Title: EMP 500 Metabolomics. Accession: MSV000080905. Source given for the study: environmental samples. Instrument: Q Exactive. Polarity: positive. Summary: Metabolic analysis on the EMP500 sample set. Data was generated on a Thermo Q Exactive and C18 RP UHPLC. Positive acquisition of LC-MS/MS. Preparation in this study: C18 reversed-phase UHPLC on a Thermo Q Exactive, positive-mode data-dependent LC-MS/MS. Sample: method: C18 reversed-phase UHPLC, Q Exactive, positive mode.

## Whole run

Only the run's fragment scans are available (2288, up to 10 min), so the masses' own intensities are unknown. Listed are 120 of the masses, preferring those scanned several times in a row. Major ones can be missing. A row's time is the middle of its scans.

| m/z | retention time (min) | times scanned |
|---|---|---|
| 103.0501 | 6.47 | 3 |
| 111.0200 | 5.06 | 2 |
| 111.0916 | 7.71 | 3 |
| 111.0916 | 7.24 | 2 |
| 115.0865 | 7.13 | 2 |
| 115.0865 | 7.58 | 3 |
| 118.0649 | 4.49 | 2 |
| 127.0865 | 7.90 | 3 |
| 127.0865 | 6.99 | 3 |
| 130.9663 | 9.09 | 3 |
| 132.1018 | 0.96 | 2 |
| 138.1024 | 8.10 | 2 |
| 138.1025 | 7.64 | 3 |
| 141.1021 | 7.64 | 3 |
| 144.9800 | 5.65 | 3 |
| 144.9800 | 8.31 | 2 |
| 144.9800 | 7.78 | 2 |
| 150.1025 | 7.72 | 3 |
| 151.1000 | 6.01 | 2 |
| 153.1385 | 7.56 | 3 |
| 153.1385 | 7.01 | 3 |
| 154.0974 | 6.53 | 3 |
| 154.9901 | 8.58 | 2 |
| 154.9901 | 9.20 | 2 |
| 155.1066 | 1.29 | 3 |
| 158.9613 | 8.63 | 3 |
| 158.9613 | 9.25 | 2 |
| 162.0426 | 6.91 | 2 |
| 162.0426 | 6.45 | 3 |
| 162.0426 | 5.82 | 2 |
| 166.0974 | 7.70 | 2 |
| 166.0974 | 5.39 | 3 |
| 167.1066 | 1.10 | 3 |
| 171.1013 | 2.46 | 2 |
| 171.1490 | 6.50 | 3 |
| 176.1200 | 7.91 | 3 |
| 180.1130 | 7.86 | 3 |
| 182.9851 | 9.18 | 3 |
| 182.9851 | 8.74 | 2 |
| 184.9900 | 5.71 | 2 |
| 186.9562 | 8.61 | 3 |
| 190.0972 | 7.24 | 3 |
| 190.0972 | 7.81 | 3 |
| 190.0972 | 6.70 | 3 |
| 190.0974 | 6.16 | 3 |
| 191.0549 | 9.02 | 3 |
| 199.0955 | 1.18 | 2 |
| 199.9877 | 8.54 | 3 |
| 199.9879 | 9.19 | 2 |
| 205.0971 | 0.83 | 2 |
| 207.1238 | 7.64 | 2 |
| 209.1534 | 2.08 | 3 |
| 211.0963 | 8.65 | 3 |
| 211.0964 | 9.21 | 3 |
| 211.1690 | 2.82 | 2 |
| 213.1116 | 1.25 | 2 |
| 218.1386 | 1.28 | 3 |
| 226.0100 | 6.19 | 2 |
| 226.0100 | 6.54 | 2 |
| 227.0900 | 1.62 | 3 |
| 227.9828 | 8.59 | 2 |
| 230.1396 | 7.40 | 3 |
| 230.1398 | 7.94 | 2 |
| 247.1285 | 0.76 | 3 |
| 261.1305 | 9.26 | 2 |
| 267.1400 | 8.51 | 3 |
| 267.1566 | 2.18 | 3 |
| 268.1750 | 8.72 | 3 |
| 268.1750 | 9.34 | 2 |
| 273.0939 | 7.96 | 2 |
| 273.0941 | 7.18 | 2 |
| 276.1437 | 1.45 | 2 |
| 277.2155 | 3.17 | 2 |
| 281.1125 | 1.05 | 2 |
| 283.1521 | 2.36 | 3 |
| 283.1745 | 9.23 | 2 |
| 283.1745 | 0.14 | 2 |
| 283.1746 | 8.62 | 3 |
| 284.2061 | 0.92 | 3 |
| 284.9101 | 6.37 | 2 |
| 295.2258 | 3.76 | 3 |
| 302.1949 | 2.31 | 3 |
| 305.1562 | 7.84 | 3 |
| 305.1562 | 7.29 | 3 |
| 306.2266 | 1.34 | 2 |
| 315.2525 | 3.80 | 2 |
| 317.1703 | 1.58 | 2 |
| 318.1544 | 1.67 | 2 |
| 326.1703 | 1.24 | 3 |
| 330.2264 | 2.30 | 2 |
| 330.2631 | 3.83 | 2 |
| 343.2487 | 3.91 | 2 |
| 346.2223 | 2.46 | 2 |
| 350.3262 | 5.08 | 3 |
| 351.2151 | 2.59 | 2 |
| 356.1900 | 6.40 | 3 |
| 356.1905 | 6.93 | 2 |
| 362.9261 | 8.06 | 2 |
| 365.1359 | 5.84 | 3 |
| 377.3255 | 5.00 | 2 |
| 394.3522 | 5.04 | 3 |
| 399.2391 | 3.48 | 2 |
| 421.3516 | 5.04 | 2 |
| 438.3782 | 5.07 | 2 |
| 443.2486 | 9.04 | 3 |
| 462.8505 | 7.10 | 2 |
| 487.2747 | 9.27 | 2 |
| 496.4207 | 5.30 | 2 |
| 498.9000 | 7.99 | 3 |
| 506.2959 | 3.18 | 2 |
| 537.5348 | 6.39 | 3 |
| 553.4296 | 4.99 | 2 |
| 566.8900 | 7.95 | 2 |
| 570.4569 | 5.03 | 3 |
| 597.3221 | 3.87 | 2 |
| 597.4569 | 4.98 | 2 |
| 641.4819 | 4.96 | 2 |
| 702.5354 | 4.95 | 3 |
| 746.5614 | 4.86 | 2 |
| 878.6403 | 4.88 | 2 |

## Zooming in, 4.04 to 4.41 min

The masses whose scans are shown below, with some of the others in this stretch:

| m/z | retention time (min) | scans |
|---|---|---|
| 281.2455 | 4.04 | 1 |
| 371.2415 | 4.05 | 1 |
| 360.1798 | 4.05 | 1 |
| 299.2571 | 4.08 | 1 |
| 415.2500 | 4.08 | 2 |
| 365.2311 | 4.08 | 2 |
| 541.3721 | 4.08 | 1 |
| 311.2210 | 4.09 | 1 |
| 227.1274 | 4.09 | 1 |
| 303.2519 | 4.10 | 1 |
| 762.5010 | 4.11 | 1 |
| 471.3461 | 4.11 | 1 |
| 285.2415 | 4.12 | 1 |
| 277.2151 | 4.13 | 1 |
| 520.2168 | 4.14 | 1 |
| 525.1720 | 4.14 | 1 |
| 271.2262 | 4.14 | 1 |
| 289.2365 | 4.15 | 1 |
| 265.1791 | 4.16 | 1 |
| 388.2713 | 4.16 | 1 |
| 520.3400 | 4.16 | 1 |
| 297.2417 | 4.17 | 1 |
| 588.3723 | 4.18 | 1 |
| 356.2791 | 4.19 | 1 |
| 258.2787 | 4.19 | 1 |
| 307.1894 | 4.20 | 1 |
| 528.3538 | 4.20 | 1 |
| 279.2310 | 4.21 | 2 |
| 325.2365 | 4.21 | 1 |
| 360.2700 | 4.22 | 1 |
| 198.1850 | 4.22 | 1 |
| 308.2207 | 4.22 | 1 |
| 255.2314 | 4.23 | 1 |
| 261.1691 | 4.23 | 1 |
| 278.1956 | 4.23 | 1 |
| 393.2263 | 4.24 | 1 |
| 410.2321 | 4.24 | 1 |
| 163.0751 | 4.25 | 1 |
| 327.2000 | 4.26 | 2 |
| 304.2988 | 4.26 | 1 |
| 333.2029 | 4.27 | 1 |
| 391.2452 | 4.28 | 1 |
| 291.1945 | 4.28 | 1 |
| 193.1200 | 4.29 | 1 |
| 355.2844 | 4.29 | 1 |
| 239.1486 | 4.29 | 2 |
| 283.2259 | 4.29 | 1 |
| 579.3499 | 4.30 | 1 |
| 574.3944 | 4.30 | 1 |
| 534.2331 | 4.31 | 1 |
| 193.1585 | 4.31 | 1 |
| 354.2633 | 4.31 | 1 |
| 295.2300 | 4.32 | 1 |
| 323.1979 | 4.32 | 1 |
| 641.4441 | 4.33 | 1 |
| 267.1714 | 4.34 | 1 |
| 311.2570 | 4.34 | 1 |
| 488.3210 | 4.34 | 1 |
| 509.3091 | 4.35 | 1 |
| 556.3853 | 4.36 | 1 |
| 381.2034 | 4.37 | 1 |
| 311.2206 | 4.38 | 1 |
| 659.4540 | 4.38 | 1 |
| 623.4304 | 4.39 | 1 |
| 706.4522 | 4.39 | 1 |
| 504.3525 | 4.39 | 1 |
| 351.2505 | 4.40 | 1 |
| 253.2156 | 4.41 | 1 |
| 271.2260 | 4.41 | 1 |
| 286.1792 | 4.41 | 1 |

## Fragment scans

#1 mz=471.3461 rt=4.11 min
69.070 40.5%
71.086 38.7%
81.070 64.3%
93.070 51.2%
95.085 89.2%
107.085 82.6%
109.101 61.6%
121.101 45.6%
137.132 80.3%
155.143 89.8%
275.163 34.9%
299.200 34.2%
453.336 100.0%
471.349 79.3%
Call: The ion is C30H47O4+.
Annotated peaks: 471.349 precursor; 453.336 C30H45O3+; 299.200 C20H27O2+; 275.163 C17H23O3+; 155.143 C10H19O+; 137.132 C10H17+; 121.101 C9H13+; 109.101 C8H13+; 107.085 C8H11+; 95.085 C7H11+; 93.070 C7H9+; 81.070 C6H9+; 71.086 C5H11+; 69.070 C5H9+

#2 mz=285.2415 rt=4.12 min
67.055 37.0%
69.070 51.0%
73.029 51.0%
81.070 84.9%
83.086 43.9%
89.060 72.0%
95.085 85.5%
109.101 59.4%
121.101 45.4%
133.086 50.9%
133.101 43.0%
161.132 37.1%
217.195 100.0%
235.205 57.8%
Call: The ion is C17H33O3+.
Annotated peaks: 235.205 C16H27O+; 217.195 C16H25+; 133.101 C10H13+; 121.101 C9H13+; 109.101 C8H13+; 95.085 C7H11+; 83.086 C6H11+; 81.070 C6H9+; 73.029 C3H5O2+; 69.070 C5H9+; 67.055 C5H7+

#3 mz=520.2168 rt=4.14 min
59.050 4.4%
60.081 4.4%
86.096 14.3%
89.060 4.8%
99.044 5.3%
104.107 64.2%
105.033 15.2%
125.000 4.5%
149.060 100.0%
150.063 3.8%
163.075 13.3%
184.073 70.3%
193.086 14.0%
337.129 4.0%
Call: Formula candidates: C26H34NO10+, score 0.86. Under C26H34NO10+: fragment formulas: 193.086 C11H13O3+, 163.075 C10H11O2+, 149.060 C9H9O2+, 105.033 C7H5O+, 99.044 C5H7O2+, 89.060 C4H9O2+, 59.050 C3H7O+.

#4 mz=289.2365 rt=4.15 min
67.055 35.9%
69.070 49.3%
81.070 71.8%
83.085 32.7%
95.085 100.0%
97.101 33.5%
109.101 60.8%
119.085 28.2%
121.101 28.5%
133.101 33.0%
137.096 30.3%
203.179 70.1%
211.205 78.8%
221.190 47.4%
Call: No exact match. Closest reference: Nephromopsic acid, CCCCCCCCCCCCCC1OC(=O)C(C)C1C(=O)O ([M+CH3OH+H]+ 359.2792), shifted by -70.0419 (-C4H6O). Likely C15H28O3, observed as [M+CH3OH+H]+. The scaffold is a hypothesis.
Annotated peaks: 221.190 C15H25O+; 211.205 C14H27O+; 203.179 C15H23+; 137.096 C9H13O+; 133.101 C10H13+; 121.101 C9H13+; 119.085 C9H11+; 109.101 C8H13+; 97.101 C7H13+; 95.085 C7H11+; 83.085 C6H11+; 81.070 C6H9+; 69.070 C5H9+; 67.055 C5H7+

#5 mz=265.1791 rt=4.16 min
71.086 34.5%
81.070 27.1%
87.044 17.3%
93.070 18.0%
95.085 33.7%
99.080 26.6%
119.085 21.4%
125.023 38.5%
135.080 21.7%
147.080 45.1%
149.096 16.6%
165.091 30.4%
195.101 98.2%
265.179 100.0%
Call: The ion is C16H25O3+.
Annotated peaks: 265.179 precursor; 195.101 C11H15O3+; 165.091 C10H13O2+; 149.096 C10H13O+; 147.080 C10H11O+; 135.080 C9H11O+; 125.023 C6H5O3+; 119.085 C9H11+; 99.080 C6H11O+; 95.085 C7H11+; 93.070 C7H9+; 87.044 C4H7O2+; 81.070 C6H9+; 71.086 C5H11+

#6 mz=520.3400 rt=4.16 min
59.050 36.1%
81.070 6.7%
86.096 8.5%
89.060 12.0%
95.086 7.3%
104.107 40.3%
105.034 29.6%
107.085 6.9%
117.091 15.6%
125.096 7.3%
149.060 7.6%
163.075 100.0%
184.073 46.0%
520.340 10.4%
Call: Lipid: LPC 18:2 (C26H50NO7P, [M+H]+).
Annotated peaks: 520.340 precursor; 184.073 C5H15NO4P+; 163.075 C10H11O2+; 149.060 C9H9O2+; 125.096 C8H13O+; 117.091 C6H13O2+; 107.085 C8H11+; 105.034 C7H5O+; 104.107 C5H14NO+; 95.086 C7H11+; 86.096 C5H12N+; 81.070 C6H9+; 59.050 C3H7O+

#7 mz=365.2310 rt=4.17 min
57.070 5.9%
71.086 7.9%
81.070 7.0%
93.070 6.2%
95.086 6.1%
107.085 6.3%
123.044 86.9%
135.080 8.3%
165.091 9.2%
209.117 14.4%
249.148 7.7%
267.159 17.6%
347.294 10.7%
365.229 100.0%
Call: Formula candidates: C21H33O5+, score 0.90. Under C21H33O5+: assigned ions: 267.159 C15H23O4+, 249.148 C15H21O3+, 209.117 C12H17O3+, 165.091 C10H13O2+, 135.080 C9H11O+, 123.044 C7H7O2+, 107.085 C8H11+, 95.086 C7H11+, 93.070 C7H9+, 81.070 C6H9+, 71.086 C5H11+, 57.070 C4H9+.

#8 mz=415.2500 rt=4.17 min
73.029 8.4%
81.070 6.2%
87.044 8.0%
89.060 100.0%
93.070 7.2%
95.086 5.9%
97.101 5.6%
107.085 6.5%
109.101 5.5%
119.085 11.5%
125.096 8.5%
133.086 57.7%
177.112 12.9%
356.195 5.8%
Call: Ion formula probably C22H39O5S+. May be an in-source fragment.
Annotated peaks: 125.096 C8H13O+; 119.085 C9H11+; 109.101 C8H13+; 107.085 C8H11+; 97.101 C7H13+; 95.086 C7H11+; 93.070 C7H9+; 87.044 C4H7O2+; 81.070 C6H9+; 73.029 C3H5O2+

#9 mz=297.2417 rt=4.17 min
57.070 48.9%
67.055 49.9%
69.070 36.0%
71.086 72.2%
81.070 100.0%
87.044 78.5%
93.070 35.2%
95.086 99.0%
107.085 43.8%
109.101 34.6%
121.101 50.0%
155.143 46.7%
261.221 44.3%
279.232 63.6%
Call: Likely formula C18H32O3 ([M+H]+, ion C18H33O3+).
Annotated peaks: 279.232 C18H31O2+; 261.221 C18H29O+; 155.143 C10H19O+; 121.101 C9H13+; 109.101 C8H13+; 107.085 C8H11+; 95.086 C7H11+; 93.070 C7H9+; 87.044 C4H7O2+; 81.070 C6H9+; 71.086 C5H11+; 69.070 C5H9+; 67.055 C5H7+; 57.070 C4H9+

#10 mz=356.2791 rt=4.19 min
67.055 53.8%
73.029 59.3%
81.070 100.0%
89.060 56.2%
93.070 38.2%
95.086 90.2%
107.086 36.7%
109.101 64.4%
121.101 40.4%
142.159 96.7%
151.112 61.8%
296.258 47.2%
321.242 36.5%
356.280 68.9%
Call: Ion formula probably C20H38NO4+.
Annotated peaks: 356.280 precursor; 321.242 C20H33O3+; 296.258 C18H34NO2+; 151.112 C10H15O+; 142.159 C9H20N+; 121.101 C9H13+; 109.101 C8H13+; 107.086 C8H11+; 95.086 C7H11+; 93.070 C7H9+; 81.070 C6H9+; 73.029 C3H5O2+; 67.055 C5H7+

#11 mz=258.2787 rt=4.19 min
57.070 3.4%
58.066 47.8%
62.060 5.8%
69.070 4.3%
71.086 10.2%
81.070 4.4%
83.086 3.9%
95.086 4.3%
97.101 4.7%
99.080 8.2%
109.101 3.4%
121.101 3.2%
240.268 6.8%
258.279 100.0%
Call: Likely formula C16H35NO ([M+H]+, ion C16H36NO+).
Annotated peaks: 258.279 precursor; 240.268 C16H34N+; 109.101 C8H13+; 99.080 C6H11O+; 97.101 C7H13+; 95.086 C7H11+; 83.086 C6H11+; 81.070 C6H9+; 71.086 C5H11+; 69.070 C5H9+; 62.060 C2H8NO+; 58.066 C3H8N+; 57.070 C4H9+

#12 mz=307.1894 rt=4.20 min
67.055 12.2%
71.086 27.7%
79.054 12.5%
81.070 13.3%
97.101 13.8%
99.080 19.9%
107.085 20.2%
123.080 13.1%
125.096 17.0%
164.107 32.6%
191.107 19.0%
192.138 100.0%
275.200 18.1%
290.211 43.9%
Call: The ion is C18H27O4+. This scan alone may not settle the call.
Annotated peaks: 191.107 C12H15O2+; 125.096 C8H13O+; 123.080 C8H11O+; 107.085 C8H11+; 99.080 C6H11O+; 97.101 C7H13+; 81.070 C6H9+; 79.054 C6H7+; 71.086 C5H11+; 67.055 C5H7+

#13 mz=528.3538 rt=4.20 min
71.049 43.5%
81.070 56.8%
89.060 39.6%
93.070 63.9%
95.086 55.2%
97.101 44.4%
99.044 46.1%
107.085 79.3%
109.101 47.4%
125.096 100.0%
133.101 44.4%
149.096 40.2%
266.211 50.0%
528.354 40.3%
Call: Ion formula probably C28H50NO8+.
Annotated peaks: 528.354 precursor; 266.211 C16H28NO2+; 149.096 C10H13O+; 133.101 C10H13+; 125.096 C8H13O+; 109.101 C8H13+; 107.085 C8H11+; 99.044 C5H7O2+; 97.101 C7H13+; 95.086 C7H11+; 93.070 C7H9+; 81.070 C6H9+; 71.049 C4H7O+

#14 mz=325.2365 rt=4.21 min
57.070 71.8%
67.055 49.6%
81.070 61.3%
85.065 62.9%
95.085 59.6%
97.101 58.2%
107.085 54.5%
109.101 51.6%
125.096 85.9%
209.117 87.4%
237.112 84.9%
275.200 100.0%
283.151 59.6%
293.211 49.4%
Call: The ion is C19H33O4+.
Annotated peaks: 293.211 C18H29O3+; 275.200 C18H27O2+; 209.117 C12H17O3+; 125.096 C8H13O+; 109.101 C8H13+; 107.085 C8H11+; 97.101 C7H13+; 95.085 C7H11+; 85.065 C5H9O+; 81.070 C6H9+; 67.055 C5H7+; 57.070 C4H9+

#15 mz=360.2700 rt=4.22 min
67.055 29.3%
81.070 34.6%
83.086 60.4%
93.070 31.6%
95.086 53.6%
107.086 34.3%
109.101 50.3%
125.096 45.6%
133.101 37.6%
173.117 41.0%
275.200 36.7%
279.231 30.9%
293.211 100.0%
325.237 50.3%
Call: By mass alone: 133.101 C10H13+, 125.096 C8H13O+, 109.101 C8H13+, 107.086 C8H11+, 95.086 C7H11+, 93.070 C7H9+, 83.086 C6H11+, 81.070 C6H9+, 67.055 C5H7+.

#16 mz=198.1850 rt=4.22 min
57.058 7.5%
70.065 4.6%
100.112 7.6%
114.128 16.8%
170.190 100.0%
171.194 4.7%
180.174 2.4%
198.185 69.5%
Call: The ion is C12H24NO+.
Annotated peaks: 198.185 precursor; 170.190 C11H24N+; 114.128 C7H16N+; 100.112 C6H14N+; 70.065 C4H8N+

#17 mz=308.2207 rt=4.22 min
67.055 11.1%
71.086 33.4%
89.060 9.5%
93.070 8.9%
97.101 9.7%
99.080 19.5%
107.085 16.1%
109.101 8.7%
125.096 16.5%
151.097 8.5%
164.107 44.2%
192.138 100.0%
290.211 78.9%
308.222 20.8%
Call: The ion is C18H30NO3+.
Annotated peaks: 308.222 precursor; 290.211 C18H28NO2+; 192.138 C12H18NO+; 164.107 C10H14NO+; 125.096 C8H13O+; 109.101 C8H13+; 107.085 C8H11+; 99.080 C6H11O+; 97.101 C7H13+; 93.070 C7H9+; 71.086 C5H11+; 67.055 C5H7+

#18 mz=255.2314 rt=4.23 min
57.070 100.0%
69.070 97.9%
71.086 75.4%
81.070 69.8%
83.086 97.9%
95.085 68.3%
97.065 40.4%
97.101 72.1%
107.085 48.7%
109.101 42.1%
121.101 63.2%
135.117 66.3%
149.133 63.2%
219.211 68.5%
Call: The ion is C16H31O2+. Likely class: Fatty Acyls.
Annotated peaks: 219.211 C16H27+; 135.117 C10H15+; 121.101 C9H13+; 109.101 C8H13+; 107.085 C8H11+; 97.101 C7H13+; 97.065 C6H9O+; 95.085 C7H11+; 83.086 C6H11+; 81.070 C6H9+; 71.086 C5H11+; 69.070 C5H9+; 57.070 C4H9+

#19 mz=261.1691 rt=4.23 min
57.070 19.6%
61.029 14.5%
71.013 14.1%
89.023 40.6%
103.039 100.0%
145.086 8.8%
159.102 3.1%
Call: Likely formula C13H24O5 ([M+H]+, ion C13H25O5+).
Annotated peaks: 145.086 C7H13O3+; 103.039 C4H7O3+; 89.023 C3H5O3+; 71.013 C3H3O2+; 61.029 C2H5O2+; 57.070 C4H9+

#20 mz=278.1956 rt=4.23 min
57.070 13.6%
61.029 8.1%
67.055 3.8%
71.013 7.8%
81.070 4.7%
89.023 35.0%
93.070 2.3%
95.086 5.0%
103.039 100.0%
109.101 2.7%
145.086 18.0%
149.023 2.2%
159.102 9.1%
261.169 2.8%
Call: Appears at about the same time as scan 19, and the two masses fit one molecule, C13H24O5, as [M+H]+ there and [M+NH4]+ here. That would make the ion C13H28NO5+.
Annotated peaks: 159.102 C8H15O3+; 145.086 C7H13O3+; 103.039 C4H7O3+; 95.086 C7H11+; 89.023 C3H5O3+; 81.070 C6H9+; 71.013 C3H3O2+; 61.029 C2H5O2+; 57.070 C4H9+

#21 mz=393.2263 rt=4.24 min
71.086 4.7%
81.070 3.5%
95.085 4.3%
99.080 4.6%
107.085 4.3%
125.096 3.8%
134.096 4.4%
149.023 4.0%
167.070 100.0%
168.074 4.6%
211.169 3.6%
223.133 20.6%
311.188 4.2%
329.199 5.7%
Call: The ion is C22H33O6+.
Annotated peaks: 223.133 C13H19O3+; 167.070 C9H11O3+; 149.023 C8H5O3+; 107.085 C8H11+; 99.080 C6H11O+; 95.085 C7H11+; 71.086 C5H11+

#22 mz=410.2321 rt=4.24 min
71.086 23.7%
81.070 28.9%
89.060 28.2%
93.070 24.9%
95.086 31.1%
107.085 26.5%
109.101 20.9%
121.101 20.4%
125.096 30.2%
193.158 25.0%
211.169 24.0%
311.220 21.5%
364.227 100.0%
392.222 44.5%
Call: Ion formula probably C25H32NO4+.
Annotated peaks: 392.222 C25H30NO3+; 364.227 C24H30NO2+; 211.169 C13H23O2+; 193.158 C13H21O+; 125.096 C8H13O+; 121.101 C9H13+; 109.101 C8H13+; 107.085 C8H11+; 95.086 C7H11+; 93.070 C7H9+; 81.070 C6H9+; 71.086 C5H11+

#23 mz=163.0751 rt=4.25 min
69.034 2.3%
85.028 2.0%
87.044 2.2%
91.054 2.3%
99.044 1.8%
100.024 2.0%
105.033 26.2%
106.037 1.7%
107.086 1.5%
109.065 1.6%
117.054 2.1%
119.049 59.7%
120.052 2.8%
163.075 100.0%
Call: The ion is C10H11O2+.
Annotated peaks: 163.075 precursor; 119.049 C8H7O+; 105.033 C7H5O+

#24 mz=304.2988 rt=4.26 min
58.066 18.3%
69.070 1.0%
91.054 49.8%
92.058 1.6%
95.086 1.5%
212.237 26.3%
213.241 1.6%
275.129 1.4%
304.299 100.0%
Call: [M]+ of C21H38N; a weak lead is Benzododecinium, CCCCCCCCCCCC[N+](C)(C)Cc1ccccc1 or something close to it. Likely class: Benzene and substituted derivatives.
Annotated peaks: 304.299 precursor; 212.237 C14H30N+; 91.054 C7H7+; 58.066 C3H8N+

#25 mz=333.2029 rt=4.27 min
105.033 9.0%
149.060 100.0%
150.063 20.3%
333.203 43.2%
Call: Likely formula C18H30O4 ([M+Na]+, ion C18H30NaO4+). This scan alone may not settle the call.
Annotated peaks: 333.203 precursor; 149.060 C9H9O2+; 105.033 C7H5O+

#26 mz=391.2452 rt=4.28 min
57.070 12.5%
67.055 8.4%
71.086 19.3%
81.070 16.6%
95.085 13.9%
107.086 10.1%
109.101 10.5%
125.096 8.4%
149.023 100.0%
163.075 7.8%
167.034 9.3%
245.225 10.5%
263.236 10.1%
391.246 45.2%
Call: Likely formula C21H36O5 ([M+Na]+, ion C21H36NaO5+). This scan alone may not settle the call.
Annotated peaks: 391.246 precursor; 263.236 C18H31O+; 245.225 C18H29+; 167.034 C8H7O4+; 163.075 C10H11O2+; 149.023 C8H5O3+; 125.096 C8H13O+; 109.101 C8H13+; 107.086 C8H11+; 95.085 C7H11+; 81.070 C6H9+; 71.086 C5H11+; 67.055 C5H7+; 57.070 C4H9+

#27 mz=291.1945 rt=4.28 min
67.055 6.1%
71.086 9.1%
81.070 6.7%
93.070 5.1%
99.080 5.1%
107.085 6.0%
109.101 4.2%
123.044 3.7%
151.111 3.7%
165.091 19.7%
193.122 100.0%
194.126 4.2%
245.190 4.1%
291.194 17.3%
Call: The ion is C18H27O3+.
Annotated peaks: 291.194 precursor; 245.190 C17H25O+; 193.122 C12H17O2+; 165.091 C10H13O2+; 109.101 C8H13+; 107.085 C8H11+; 99.080 C6H11O+; 93.070 C7H9+; 81.070 C6H9+; 71.086 C5H11+; 67.055 C5H7+

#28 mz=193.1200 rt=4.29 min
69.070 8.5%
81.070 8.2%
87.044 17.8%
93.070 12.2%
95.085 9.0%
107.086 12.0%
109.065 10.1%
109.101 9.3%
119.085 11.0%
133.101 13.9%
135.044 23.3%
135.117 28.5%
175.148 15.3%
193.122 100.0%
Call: Likely formula C12H16O2 ([M+H]+, ion C12H17O2+).
Annotated peaks: 193.122 precursor; 135.117 C10H15+; 135.044 C8H7O2+; 133.101 C10H13+; 119.085 C9H11+; 109.101 C8H13+; 109.065 C7H9O+; 107.086 C8H11+; 95.085 C7H11+; 93.070 C7H9+; 87.044 C4H7O2+; 81.070 C6H9+; 69.070 C5H9+

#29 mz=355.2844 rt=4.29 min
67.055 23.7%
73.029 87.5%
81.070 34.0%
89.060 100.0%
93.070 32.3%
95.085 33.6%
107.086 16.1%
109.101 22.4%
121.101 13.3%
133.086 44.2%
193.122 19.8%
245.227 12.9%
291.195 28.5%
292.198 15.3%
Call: Likely formula C21H38O4 ([M+H]+, ion C21H39O4+). This scan alone may not settle the call.
Annotated peaks: 245.227 C18H29+; 193.122 C12H17O2+; 121.101 C9H13+; 109.101 C8H13+; 107.086 C8H11+; 95.085 C7H11+; 93.070 C7H9+; 81.070 C6H9+; 73.029 C3H5O2+; 67.055 C5H7+

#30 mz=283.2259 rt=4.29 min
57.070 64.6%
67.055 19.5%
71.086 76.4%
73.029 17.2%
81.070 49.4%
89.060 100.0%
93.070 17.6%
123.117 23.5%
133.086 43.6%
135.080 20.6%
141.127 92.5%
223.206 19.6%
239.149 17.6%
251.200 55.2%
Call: Likely formula C17H30O3 ([M+H]+, ion C17H31O3+).
Annotated peaks: 251.200 C16H27O2+; 223.206 C15H27O+; 141.127 C9H17O+; 135.080 C9H11O+; 123.117 C9H15+; 93.070 C7H9+; 81.070 C6H9+; 73.029 C3H5O2+; 71.086 C5H11+; 67.055 C5H7+; 57.070 C4H9+

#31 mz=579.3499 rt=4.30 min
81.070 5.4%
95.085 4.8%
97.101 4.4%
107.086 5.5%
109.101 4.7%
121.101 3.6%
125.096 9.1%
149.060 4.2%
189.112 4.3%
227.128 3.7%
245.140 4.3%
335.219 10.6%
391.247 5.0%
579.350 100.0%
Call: Ion formula probably C30H52NaO9+. This ion alone may not settle the call.
Annotated peaks: 579.350 precursor; 391.247 C23H35O5+; 335.219 C18H32NaO4+; 227.128 C12H19O4+; 189.112 C9H17O4+; 149.060 C9H9O2+; 125.096 C8H13O+; 121.101 C9H13+; 109.101 C8H13+; 107.086 C8H11+; 97.101 C7H13+; 95.085 C7H11+; 81.070 C6H9+

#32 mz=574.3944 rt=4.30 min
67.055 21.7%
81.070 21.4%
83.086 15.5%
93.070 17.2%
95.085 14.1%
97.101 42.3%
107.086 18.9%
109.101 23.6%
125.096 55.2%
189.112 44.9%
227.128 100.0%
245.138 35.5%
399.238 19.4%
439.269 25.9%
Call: Formula candidates: C30H56NO9+, score 0.79. Under C30H56NO9+: fragment formulas: 399.238 C21H35O7+, 245.138 C12H21O5+, 227.128 C12H19O4+, 189.112 C9H17O4+, 125.096 C8H13O+, 109.101 C8H13+, 107.086 C8H11+, 97.101 C7H13+, 95.085 C7H11+, 93.070 C7H9+, 83.086 C6H11+, 81.070 C6H9+, 67.055 C5H7+.

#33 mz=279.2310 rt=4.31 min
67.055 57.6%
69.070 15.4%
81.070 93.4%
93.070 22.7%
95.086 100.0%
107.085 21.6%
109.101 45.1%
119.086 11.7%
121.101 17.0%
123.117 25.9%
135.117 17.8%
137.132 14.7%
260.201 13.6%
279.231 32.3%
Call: Comes out with scan 9, and together they fit one molecule, C18H32O3, as [M+H]+ there and [M+H-H2O]+ here. So this ion is probably C18H31O2+.
Annotated peaks: 279.231 precursor; 137.132 C10H17+; 135.117 C10H15+; 123.117 C9H15+; 121.101 C9H13+; 119.086 C9H11+; 109.101 C8H13+; 107.085 C8H11+; 95.086 C7H11+; 93.070 C7H9+; 81.070 C6H9+; 69.070 C5H9+; 67.055 C5H7+

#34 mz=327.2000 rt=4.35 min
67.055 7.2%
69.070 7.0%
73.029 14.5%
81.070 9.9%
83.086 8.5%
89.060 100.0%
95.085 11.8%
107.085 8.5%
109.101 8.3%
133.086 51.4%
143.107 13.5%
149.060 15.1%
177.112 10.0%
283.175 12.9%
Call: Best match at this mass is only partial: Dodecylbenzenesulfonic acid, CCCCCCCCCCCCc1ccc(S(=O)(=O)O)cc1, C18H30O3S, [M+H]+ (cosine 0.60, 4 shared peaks). Formula candidates: C14H31O8+, score 0.49. By mass alone: 143.107 C8H15O2+, 133.086 C6H13O3+, 109.101 C8H13+, 107.085 C8H11+, 95.085 C7H11+, 89.060 C4H9O2+, 83.086 C6H11+, 81.070 C6H9+, 73.029 C3H5O2+, 69.070 C5H9+, 67.055 C5H7+.

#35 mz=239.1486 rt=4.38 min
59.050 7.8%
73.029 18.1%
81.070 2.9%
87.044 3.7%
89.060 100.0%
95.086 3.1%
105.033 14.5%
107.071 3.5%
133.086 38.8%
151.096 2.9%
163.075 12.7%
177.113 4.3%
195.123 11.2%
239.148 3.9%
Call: Likely pentaethylene glycol, OCCOCCOCCOCCOCCO or a close isomer (C10H22O6, [M+H]+). Likely class: Organooxygen compounds.
Possible structures for C10H22O6 [M+H]+ (probability): pentaethylene glycol, OCCOCCOCCOCCOCCO (33%); other (67%)
Annotated peaks: 239.148 precursor; 195.123 C8H19O5+; 177.113 C8H17O4+; 133.086 C6H13O3+; 105.033 C7H5O+; 89.060 C4H9O2+; 73.029 C3H5O2+; 59.050 C3H7O+

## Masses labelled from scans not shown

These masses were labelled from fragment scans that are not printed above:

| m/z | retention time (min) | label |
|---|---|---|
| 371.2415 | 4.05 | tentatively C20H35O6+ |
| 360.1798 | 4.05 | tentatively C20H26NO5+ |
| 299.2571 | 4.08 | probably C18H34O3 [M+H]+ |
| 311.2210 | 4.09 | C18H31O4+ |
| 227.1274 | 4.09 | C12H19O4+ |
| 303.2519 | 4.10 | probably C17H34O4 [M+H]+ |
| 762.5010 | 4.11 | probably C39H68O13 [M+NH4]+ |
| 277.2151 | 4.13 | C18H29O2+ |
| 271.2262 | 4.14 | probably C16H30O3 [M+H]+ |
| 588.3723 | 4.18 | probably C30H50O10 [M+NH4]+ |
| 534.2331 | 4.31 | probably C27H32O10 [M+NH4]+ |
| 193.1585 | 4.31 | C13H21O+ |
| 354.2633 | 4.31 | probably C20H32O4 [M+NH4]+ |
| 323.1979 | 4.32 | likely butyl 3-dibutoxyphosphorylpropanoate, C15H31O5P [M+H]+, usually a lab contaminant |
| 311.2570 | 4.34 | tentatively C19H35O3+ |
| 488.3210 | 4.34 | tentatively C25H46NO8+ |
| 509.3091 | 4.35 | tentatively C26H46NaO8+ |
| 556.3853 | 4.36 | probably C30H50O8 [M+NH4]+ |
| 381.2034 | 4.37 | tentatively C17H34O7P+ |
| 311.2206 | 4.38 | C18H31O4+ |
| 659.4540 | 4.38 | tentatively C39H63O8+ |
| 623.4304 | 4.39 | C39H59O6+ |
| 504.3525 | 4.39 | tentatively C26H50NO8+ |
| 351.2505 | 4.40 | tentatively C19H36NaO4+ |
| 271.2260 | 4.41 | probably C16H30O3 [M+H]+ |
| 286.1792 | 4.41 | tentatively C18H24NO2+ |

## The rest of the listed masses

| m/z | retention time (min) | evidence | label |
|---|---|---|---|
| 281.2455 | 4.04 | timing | probably [M+H-H2O]+ of the molecule that gives 299.2571 (C18H34O3) |
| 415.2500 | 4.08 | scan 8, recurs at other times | tentatively C22H39O5S+ (perhaps background, or a peak's tail) |
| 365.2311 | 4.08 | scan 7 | unknown |
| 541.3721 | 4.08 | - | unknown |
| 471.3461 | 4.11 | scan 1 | C30H47O4+ |
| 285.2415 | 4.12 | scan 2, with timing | probably [M+H-H2O]+ of the molecule that gives 303.2519 (C17H34O4) |
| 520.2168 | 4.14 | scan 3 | unknown |
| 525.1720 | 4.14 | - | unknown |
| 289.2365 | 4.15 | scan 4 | probably C15H28O3 [M+CH3OH+H]+ |
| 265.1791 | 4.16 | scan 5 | C16H25O3+ |
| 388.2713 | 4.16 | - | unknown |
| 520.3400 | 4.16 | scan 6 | LPC 18:2, C26H50NO7P [M+H]+ |
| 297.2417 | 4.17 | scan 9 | probably C18H32O3 [M+H]+ |
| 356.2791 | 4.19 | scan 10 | tentatively C20H38NO4+ |
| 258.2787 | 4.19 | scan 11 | probably C16H35NO [M+H]+ |
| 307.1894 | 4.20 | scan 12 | probably C18H27O4+ |
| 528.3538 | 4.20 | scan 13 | tentatively C28H50NO8+ |
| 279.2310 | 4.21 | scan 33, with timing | probably [M+H-H2O]+ of the molecule that gives 297.2417 (C18H32O3) |
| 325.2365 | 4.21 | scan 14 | C19H33O4+ |
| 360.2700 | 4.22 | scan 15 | unknown |
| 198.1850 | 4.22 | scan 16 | C12H24NO+ |
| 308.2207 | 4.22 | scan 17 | C18H30NO3+ |
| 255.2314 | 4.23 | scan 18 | C16H31O2+ |
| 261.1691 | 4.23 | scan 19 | probably C13H24O5 [M+H]+ |
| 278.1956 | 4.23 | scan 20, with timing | probably [M+NH4]+ of the molecule that gives 261.1691 (C13H24O5) |
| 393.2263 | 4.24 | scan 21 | C22H33O6+ |
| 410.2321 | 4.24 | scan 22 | tentatively C25H32NO4+ |
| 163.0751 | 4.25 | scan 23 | C10H11O2+ |
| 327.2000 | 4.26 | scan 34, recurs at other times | unknown (perhaps background, or a peak's tail) |
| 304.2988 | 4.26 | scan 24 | tentatively Benzododecinium or an isomer, C21H38N [M]+, usually a lab contaminant |
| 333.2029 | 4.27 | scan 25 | probably C18H30O4 [M+Na]+ |
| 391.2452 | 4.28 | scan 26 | probably C21H36O5 [M+Na]+ |
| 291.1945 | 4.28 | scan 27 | C18H27O3+ |
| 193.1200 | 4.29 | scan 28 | probably C12H16O2 [M+H]+ |
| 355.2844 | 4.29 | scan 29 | probably C21H38O4 [M+H]+ |
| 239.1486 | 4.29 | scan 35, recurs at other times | likely pentaethylene glycol or an isomer, C10H22O6 [M+H]+, usually a lab contaminant (perhaps background, or a peak's tail) |
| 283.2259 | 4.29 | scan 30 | probably C17H30O3 [M+H]+ |
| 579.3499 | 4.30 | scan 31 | tentatively C30H52NaO9+ |
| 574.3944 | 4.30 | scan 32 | unknown |
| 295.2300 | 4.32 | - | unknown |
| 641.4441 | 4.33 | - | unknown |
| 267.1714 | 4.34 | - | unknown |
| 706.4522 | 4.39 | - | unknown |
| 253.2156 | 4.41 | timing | probably [M+H-H2O]+ of the molecule that gives 271.2260 (C16H30O3) |

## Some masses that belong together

- At 4.08 min, 2 masses probably come from one molecule, C18H34O3: 299.2571 [M+H]+ and 281.2455 [M+H-H2O]+.
- At 4.10 min, 2 masses probably come from one molecule, C17H34O4: 303.2519 [M+H]+ and 285.2415 [M+H-H2O]+.
- At 4.17 min, 2 masses probably come from one molecule, C18H32O3: 297.2417 [M+H]+ and 279.2310 [M+H-H2O]+.
- At 4.23 min, 2 masses probably come from one molecule, C13H24O5: 261.1691 [M+H]+ and 278.1956 [M+NH4]+.
- At 4.41 min, 2 masses probably come from one molecule, C16H30O3: 271.2260 [M+H]+ and 253.2156 [M+H-H2O]+.